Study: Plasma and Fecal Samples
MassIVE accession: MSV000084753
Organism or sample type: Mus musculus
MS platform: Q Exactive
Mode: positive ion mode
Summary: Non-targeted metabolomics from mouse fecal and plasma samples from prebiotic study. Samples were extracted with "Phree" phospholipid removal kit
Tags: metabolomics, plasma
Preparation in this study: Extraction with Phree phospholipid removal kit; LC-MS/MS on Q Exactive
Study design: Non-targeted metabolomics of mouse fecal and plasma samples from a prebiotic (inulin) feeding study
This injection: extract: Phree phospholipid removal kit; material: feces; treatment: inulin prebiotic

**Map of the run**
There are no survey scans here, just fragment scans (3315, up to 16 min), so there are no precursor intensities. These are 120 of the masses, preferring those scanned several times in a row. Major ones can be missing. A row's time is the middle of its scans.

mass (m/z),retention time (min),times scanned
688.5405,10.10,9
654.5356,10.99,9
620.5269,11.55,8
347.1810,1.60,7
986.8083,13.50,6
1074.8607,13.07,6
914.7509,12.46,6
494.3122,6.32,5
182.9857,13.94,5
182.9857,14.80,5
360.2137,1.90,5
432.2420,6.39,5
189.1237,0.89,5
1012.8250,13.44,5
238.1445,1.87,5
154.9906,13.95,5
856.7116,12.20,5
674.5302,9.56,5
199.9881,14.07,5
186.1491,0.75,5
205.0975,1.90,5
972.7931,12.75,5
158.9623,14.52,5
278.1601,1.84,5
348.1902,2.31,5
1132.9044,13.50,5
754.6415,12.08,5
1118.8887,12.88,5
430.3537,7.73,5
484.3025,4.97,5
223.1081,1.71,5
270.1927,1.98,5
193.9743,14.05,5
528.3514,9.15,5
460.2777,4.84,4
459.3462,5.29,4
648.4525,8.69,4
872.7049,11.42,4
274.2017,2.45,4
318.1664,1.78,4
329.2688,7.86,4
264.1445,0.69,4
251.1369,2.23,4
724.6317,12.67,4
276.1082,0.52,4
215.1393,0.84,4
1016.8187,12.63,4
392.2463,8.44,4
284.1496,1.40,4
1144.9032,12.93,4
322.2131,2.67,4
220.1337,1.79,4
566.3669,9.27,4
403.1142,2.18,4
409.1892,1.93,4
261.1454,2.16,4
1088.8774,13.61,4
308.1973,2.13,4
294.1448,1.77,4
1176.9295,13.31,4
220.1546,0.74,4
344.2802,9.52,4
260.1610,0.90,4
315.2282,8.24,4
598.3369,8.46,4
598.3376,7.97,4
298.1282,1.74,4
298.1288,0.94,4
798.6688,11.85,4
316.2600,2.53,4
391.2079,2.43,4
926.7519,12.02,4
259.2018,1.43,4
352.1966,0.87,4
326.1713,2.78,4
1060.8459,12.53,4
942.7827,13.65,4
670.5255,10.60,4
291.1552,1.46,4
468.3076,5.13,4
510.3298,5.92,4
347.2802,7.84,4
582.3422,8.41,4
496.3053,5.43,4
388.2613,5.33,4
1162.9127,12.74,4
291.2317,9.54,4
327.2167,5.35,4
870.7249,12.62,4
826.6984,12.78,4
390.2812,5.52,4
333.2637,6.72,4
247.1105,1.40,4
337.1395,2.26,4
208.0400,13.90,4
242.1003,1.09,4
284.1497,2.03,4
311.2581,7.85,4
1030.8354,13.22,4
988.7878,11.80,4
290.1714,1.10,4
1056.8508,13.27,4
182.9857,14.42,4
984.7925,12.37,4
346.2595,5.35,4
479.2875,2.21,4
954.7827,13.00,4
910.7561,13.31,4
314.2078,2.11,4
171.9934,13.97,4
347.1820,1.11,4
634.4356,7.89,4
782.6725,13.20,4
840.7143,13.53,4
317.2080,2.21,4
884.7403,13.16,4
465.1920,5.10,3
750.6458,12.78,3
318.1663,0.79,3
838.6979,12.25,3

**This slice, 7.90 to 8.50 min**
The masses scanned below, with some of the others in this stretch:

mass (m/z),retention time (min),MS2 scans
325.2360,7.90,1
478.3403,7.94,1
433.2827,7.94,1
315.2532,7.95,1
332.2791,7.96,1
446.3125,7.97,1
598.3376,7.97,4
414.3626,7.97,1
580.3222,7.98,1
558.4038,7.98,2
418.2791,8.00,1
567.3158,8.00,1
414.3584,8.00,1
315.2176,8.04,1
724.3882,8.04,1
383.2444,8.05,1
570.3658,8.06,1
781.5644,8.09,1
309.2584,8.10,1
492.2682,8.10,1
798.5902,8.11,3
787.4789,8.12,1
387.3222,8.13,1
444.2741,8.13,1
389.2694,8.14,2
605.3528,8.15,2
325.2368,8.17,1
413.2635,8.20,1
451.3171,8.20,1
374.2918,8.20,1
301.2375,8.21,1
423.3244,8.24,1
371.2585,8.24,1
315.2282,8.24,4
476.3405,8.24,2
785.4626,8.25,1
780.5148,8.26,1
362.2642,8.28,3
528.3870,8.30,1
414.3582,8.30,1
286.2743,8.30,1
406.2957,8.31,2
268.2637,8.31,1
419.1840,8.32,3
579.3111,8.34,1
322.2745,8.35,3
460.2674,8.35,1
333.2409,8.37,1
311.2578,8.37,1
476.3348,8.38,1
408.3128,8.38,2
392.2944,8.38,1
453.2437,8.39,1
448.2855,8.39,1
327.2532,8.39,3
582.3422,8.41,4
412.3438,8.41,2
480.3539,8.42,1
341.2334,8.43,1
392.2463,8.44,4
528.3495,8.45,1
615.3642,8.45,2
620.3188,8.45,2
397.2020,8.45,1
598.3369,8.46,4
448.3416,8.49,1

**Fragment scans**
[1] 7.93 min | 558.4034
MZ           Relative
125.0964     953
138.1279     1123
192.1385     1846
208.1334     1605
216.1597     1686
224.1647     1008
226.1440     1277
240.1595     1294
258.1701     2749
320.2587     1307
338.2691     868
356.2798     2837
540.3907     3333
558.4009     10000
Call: By mass alone: 138.1279 C9H16N+, 125.0964 C8H13O+.

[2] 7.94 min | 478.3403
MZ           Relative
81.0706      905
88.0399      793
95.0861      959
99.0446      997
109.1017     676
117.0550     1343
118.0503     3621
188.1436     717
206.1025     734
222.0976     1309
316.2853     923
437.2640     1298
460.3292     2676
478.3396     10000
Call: Tentative formulas, best first: C28H45N3NaO2+, score 0.11. Neutral losses: H2O to 460.3292. By mass alone: 118.0503 C4H8NO3+, 117.0550 C5H9O3+, 109.1017 C8H13+, 99.0446 C5H7O2+, 95.0861 C7H11+, 88.0399 C3H6NO2+, 81.0706 C6H9+.

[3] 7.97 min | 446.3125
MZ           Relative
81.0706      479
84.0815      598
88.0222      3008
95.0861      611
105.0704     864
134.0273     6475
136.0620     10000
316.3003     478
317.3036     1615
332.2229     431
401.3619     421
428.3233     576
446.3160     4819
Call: By mass alone: 136.0620 C5H6N5+, 105.0704 C8H9+, 95.0861 C7H11+, 84.0815 C5H10N+. Often a marker: 136.0620 (protonated adenine); isomers are possible.

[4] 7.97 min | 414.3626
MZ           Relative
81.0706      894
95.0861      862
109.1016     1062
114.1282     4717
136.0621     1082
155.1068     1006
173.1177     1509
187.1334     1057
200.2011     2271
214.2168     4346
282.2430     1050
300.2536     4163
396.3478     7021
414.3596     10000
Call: By mass alone: 173.1177 C9H17O3+, 155.1068 C9H15O2+, 136.0621 C5H6N5+, 114.1282 C7H16N+, 109.1016 C8H13+, 95.0861 C7H11+, 81.0706 C6H9+. Often a marker: 136.0621 (protonated adenine); isomers are possible.

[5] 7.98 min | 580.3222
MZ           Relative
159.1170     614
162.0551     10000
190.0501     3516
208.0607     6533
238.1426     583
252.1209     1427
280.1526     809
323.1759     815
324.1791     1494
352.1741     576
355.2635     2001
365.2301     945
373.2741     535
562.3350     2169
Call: By mass alone: 159.1170 C12H15+.

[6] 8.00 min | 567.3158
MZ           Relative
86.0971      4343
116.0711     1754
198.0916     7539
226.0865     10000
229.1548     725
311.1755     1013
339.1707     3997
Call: Ion formula probably C31H43N4O6+. This scan alone may not settle the call.
Fragment ions: 86.0971 C5H12N+; 116.0711 C5H10NO2+; 198.0916 C13H12NO+; 226.0865 C14H12NO2+; 229.1548 C11H21N2O3+; 311.1755 C19H23N2O2+; 339.1707 C20H23N2O3+

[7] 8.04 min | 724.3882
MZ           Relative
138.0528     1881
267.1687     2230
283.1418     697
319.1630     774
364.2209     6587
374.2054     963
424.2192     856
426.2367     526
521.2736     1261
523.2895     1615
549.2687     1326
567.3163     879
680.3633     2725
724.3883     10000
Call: Ion formula probably C36H55N5NaO9+. Another ion of the same compound would help confirm this.
Fragment ions: 138.0528 C5H9NNaO2+; 267.1687 C12H24N2NaO3+; 549.2687 C28H38N4NaO6+; 567.3163 C29H44N4NaO6+; 680.3633 C34H51N5NaO8+ (loss of C2H4O); 724.3883 precursor

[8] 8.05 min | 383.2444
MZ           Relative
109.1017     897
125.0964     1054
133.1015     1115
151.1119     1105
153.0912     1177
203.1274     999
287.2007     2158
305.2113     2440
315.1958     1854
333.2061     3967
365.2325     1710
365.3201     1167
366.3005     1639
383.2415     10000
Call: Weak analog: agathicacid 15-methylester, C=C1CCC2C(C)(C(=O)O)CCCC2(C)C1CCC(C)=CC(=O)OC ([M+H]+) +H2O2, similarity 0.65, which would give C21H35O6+. Tentative formulas, best first: C21H35O6+, score 0.78. Assuming C21H35O6+: assigned product ions: 365.2325 C21H33O5+, 333.2061 C20H29O4+, 315.1958 C20H27O3+, 305.2113 C19H29O3+, 287.2007 C19H27O2+, 203.1274 C10H19O4+, 153.0912 C9H13O2+, 151.1119 C10H15O+, 133.1015 C10H13+, 125.0964 C8H13O+, 109.1017 C8H13+.

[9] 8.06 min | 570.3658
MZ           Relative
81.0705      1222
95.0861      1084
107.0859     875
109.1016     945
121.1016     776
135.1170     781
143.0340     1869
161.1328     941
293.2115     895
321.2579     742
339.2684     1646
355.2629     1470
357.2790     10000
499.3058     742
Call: By mass alone: 161.1328 C12H17+, 135.1170 C10H15+, 121.1016 C9H13+, 109.1016 C8H13+, 107.0859 C8H11+, 95.0861 C7H11+, 81.0705 C6H9+.

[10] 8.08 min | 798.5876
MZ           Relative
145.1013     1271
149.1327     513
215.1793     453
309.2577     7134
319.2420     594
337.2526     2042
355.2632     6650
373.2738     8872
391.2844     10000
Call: [2M+NH4]+ of C24H38O4; probably 12-Ketolithocholic acid, CC(CCC(=O)O)C1CCC2C3CCC4CC(O)CCC4(C)C3CC(=O)C12C or a near isomer. Another ion of the same compound would help confirm this.
Fragment ions: 145.1013 C11H13+; 149.1327 C11H17+; 215.1793 C16H23+; 309.2577 C23H33+; 319.2420 C24H31+; 337.2526 C24H33O+; 355.2632 C24H35O2+; 373.2738 C24H37O3+; 391.2844 C24H39O4+

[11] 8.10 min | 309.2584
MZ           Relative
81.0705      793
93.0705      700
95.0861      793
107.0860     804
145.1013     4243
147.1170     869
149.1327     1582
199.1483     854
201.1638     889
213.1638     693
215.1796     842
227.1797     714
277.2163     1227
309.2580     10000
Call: Ion formula probably C23H33+. May be an in-source fragment.
Fragment ions: 81.0705 C6H9+; 93.0705 C7H9+; 95.0861 C7H11+; 107.0860 C8H11+; 145.1013 C11H13+; 147.1170 C11H15+; 149.1327 C11H17+; 199.1483 C15H19+; 201.1638 C15H21+; 213.1638 C16H21+ (loss of C7H12); 215.1796 C16H23+ (loss of C7H10); 227.1797 C17H23+ (loss of C6H10); 309.2580 precursor

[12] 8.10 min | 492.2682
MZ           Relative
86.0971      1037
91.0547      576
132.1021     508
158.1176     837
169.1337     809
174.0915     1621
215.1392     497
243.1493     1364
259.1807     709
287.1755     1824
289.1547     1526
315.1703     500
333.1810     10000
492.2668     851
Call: Ion formula probably C25H38N3O7+.
Fragment ions: 86.0971 C5H12N+; 91.0547 C7H7+; 132.1021 C6H14NO2+; 158.1176 C8H16NO2+; 169.1337 C9H17N2O+; 174.0915 C11H12NO+; 215.1392 C10H19N2O3+; 243.1493 C15H19N2O+; 259.1807 C16H23N2O+; 287.1755 C17H23N2O2+; 289.1547 C16H21N2O3+; 315.1703 C18H23N2O3+; 333.1810 C18H25N2O4+; 492.2668 precursor

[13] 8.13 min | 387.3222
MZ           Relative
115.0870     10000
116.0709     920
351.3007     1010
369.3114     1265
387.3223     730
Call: Tentatively 3-hydroxyhexadecanoyl ornithine, CCCCCCCCCCCCCC(O)CC(=O)NC(CCCN)C(=O)O or a related isomer (C21H42N2O4, [M+H]+).
Fragment ions: 115.0870 C5H11N2O+; 116.0709 C5H10NO2+; 351.3007 C21H39N2O2+ (loss of 2 H2O); 369.3114 C21H41N2O3+ (loss of H2O); 387.3223 precursor

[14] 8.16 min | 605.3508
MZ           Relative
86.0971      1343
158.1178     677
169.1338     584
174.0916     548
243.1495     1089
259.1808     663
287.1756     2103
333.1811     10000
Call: By mass alone: 169.1338 C9H17N2O+, 158.1178 C8H16NO2+, 86.0971 C5H12N+.

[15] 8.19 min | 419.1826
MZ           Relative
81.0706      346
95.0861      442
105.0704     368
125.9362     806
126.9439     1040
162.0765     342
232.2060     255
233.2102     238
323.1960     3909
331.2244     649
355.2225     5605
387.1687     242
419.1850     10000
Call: By mass alone: 105.0704 C8H9+, 95.0861 C7H11+, 81.0706 C6H9+.

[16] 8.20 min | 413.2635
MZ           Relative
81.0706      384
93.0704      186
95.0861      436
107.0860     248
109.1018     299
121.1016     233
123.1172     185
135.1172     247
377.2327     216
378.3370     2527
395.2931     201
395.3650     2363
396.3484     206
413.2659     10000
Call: By mass alone: 135.1172 C10H15+, 123.1172 C9H15+, 121.1016 C9H13+, 109.1018 C8H13+, 107.0860 C8H11+, 95.0861 C7H11+, 93.0704 C7H9+, 81.0706 C6H9+.

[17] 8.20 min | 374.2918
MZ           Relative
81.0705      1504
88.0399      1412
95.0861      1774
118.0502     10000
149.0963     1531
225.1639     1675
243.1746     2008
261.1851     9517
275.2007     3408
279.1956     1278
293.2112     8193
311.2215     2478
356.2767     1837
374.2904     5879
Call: Ion formula probably C20H40NO5+.
Fragment ions: 81.0705 C6H9+; 88.0399 C3H6NO2+; 95.0861 C7H11+; 118.0502 C4H8NO3+; 149.0963 C10H13O+; 243.1746 C17H23O+; 261.1851 C17H25O2+; 275.2007 C18H27O2+; 279.1956 C17H27O3+; 293.2112 C18H29O3+; 311.2215 C18H31O4+; 374.2904 precursor

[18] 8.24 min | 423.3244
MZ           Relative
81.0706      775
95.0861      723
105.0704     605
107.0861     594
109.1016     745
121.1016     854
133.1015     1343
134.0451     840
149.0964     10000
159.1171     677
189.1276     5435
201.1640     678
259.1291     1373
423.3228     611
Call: Composition C29H43O2+; not identified further.
Fragment ions: 81.0706 C6H9+; 95.0861 C7H11+; 105.0704 C8H9+; 107.0861 C8H11+; 109.1016 C8H13+; 121.1016 C9H13+; 133.1015 C10H13+; 149.0964 C10H13O+; 159.1171 C12H15+; 189.1276 C13H17O+; 201.1640 C15H21+; 423.3228 precursor

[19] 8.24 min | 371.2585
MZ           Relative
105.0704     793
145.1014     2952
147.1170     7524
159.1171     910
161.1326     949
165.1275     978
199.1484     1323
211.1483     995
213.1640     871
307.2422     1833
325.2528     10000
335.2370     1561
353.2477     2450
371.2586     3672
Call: Composition C24H35O3+; not identified further.
Fragment ions: 105.0704 C8H9+; 145.1014 C11H13+; 147.1170 C11H15+; 159.1171 C12H15+; 161.1326 C12H17+; 165.1275 C11H17O+; 199.1484 C15H19+; 211.1483 C16H19+; 213.1640 C16H21+; 307.2422 C23H31+ (loss of CH2O2 + H2O); 325.2528 C23H33O+ (loss of CH2O2); 335.2370 C24H31O+ (loss of 2 H2O); 353.2477 C24H33O2+ (loss of H2O); 371.2586 precursor

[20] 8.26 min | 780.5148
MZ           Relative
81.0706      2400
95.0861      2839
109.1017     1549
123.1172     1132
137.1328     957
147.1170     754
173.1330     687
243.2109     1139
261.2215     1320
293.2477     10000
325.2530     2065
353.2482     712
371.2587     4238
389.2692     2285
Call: By mass alone: 173.1330 C13H17+, 147.1170 C11H15+, 137.1328 C10H17+, 123.1172 C9H15+, 109.1017 C8H13+, 95.0861 C7H11+, 81.0706 C6H9+.

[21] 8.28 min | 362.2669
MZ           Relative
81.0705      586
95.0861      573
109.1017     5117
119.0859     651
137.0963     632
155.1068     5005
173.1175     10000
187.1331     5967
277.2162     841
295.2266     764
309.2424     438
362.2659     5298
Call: By mass alone: 173.1175 C9H17O3+, 155.1068 C9H15O2+, 137.0963 C9H13O+, 119.0859 C9H11+, 109.1017 C8H13+, 95.0861 C7H11+, 81.0705 C6H9+.

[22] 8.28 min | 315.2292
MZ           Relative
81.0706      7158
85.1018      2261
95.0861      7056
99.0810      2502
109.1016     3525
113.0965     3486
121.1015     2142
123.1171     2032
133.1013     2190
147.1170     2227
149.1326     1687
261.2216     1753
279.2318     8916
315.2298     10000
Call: Ion formula probably C19H32NaO2+.
Fragment ions: 81.0706 C6H9+; 85.1018 C6H13+; 95.0861 C7H11+; 99.0810 C6H11O+; 109.1016 C8H13+; 113.0965 C7H13O+; 121.1015 C9H13+; 123.1171 C9H15+; 133.1013 C10H13+; 147.1170 C11H15+; 149.1326 C11H17+; 261.2216 C18H29O+ (loss of CH3NaO); 279.2318 C18H31O2+ (loss of CHNa); 315.2298 precursor

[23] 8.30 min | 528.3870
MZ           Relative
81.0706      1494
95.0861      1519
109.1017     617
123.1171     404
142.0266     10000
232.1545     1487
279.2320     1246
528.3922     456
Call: Tentative formulas, best first: C27H55NNaO7+, score 0.12. By mass alone: 109.1017 C8H13+, 95.0861 C7H11+, 81.0706 C6H9+.

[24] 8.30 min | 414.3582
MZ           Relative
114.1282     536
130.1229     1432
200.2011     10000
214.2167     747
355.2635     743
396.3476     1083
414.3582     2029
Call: Ion formula probably C24H48NO4+. This scan alone may not settle the call.
Fragment ions: 114.1282 C7H16N+; 130.1229 C7H16NO+; 200.2011 C12H26NO+; 214.2167 C13H28NO+; 396.3476 C24H46NO3+ (loss of H2O); 414.3582 precursor

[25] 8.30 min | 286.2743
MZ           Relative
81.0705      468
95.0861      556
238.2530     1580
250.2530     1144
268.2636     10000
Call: C17H36NO2+; most likely C17H35NO2 as [M+H]+. No structure assigned. Class: Organooxygen compounds.
Fragment ions: 81.0705 C6H9+; 95.0861 C7H11+; 238.2530 C16H32N+ (loss of CH4O2); 250.2530 C17H32N+ (loss of 2 H2O); 268.2636 C17H34NO+ (loss of H2O)

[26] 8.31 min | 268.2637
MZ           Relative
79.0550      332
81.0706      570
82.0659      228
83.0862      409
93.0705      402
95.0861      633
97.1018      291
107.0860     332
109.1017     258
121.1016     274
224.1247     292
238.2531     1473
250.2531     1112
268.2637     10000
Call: Elutes with scan 25, and together they fit one molecule, C17H35NO2, as [M+H]+ there and [M+H-H2O]+ here. The ion is then C17H34NO+.
Fragment ions: 79.0550 C6H7+; 81.0706 C6H9+; 82.0659 C5H8N+; 83.0862 C6H11+; 93.0705 C7H9+; 95.0861 C7H11+; 97.1018 C7H13+; 107.0860 C8H11+; 109.1017 C8H13+; 121.1016 C9H13+; 238.2531 C16H32N+ (loss of CH2O); 250.2531 C17H32N+ (loss of H2O); 268.2637 precursor

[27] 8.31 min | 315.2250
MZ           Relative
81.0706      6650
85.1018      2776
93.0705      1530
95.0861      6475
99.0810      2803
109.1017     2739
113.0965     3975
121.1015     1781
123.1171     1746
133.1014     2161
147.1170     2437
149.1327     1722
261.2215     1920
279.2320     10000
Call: By mass alone: 113.0965 C7H13O+, 109.1017 C8H13+, 99.0810 C6H11O+, 95.0861 C7H11+, 93.0705 C7H9+, 85.1018 C6H13+, 81.0706 C6H9+.

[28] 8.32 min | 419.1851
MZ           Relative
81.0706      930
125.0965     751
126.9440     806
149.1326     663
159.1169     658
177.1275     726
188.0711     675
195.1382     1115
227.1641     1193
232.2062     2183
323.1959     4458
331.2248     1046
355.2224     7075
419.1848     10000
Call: Tentative formulas, best first: C18H31N2O7S+, score 0.42. By mass alone: 159.1169 C12H15+, 149.1326 C11H17+, 125.0965 C8H13O+, 81.0706 C6H9+.

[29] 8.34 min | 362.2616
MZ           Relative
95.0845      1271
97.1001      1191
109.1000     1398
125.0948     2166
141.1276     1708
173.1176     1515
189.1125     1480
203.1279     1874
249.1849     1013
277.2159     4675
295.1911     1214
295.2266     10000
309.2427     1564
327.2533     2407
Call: By mass alone: 141.1276 C9H17O+.

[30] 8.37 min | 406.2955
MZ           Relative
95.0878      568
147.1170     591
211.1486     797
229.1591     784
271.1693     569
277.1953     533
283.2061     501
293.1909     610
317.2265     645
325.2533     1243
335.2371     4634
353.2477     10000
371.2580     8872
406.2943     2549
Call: Composition C24H40NO4+; not identified further.
Fragment ions: 147.1170 C11H15+; 211.1486 C16H19+; 229.1591 C16H21O+; 277.1953 C21H25+; 293.1909 C21H25O+; 317.2265 C24H29+; 325.2533 C23H33O+; 335.2371 C24H31O+; 353.2477 C24H33O2+ (loss of 2 H2O + NH3); 371.2580 C24H35O3+ (loss of H2O + NH3); 406.2943 precursor

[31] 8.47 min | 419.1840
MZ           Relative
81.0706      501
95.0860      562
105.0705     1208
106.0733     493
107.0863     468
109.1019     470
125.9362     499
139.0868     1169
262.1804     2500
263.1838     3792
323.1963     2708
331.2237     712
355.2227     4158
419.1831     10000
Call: Tentative formulas, best first: C18H31N2O7S+, score 0.08. By mass alone: 139.0868 C7H11N2O+, 109.1019 C8H13+, 107.0863 C8H11+, 105.0705 C8H9+, 95.0860 C7H11+, 81.0706 C6H9+.

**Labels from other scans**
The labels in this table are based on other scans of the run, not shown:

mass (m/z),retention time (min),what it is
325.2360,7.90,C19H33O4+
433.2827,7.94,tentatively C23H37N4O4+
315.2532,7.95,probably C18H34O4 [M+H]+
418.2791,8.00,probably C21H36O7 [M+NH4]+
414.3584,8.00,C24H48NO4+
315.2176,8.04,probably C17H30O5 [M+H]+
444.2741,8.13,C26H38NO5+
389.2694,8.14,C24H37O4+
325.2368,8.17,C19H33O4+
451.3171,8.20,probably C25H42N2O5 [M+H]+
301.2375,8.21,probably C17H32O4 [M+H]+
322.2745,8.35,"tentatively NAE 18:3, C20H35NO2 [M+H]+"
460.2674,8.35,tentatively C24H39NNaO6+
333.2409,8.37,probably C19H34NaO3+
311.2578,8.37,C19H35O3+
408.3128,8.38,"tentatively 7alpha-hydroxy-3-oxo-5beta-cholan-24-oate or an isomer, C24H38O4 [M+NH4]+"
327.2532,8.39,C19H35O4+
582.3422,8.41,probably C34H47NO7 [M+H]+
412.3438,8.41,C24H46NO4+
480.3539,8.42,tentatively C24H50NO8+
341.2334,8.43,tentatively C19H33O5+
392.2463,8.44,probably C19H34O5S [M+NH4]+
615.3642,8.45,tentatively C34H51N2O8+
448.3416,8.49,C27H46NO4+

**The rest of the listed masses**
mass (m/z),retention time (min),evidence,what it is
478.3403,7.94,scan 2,not assigned
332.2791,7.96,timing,probably [M+NH4]+ of the molecule that gives 315.2532 (C18H34O4)
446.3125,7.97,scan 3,not assigned
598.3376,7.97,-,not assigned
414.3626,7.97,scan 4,not assigned
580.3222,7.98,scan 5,not assigned
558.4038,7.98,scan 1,not assigned
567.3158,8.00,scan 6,tentatively C31H43N4O6+
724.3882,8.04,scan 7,tentatively C36H55N5NaO9+
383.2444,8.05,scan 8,not assigned
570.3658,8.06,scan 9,not assigned
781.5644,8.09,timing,probably [2M+H]+ of the molecule that gives 798.5902 (likely 12-Ketolithocholic acid or an isomer)
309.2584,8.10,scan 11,tentatively C23H33+
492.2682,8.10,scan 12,tentatively C25H38N3O7+
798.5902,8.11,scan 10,"likely 12-Ketolithocholic acid or an isomer, C24H38O4 [2M+NH4]+"
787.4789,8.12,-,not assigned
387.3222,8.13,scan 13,"tentatively 3-hydroxyhexadecanoyl ornithine or an isomer, C21H42N2O4 [M+H]+"
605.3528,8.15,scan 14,not assigned
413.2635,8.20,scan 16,not assigned
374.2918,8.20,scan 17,tentatively C20H40NO5+
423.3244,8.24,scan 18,C29H43O2+
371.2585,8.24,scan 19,C24H35O3+
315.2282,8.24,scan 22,tentatively C19H32NaO2+
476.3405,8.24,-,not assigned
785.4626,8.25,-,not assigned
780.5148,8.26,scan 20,not assigned
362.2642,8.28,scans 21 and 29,not assigned
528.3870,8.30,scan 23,not assigned
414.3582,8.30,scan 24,tentatively C24H48NO4+
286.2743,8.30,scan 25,probably C17H35NO2 [M+H]+
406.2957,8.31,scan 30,C24H40NO4+
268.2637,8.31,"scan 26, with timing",probably [M+H-H2O]+ of the molecule that gives 286.2743 (C17H35NO2)
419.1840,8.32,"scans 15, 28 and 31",not assigned
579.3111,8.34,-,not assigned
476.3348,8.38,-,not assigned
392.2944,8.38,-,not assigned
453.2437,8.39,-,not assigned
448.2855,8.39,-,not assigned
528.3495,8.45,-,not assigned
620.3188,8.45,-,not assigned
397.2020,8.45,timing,probably [M+Na]+ of the molecule that gives 392.2463 (C19H34O5S)
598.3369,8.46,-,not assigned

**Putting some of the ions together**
- At 7.95 min, 2 masses probably come from one molecule, C18H34O4: 315.2532 [M+H]+ and 332.2791 [M+NH4]+.
- At 8.11 min, 2 masses probably come from one molecule, likely 12-Ketolithocholic acid or an isomer (C24H38O4): 798.5902 [2M+NH4]+ and 781.5644 [2M+H]+.
- At 8.30 min, 2 masses probably come from one molecule, C17H35NO2: 286.2743 [M+H]+ and 268.2637 [M+H-H2O]+.
- At 8.44 min, 2 masses probably come from one molecule, C19H34O5S: 392.2463 [M+NH4]+ and 397.2020 [M+Na]+.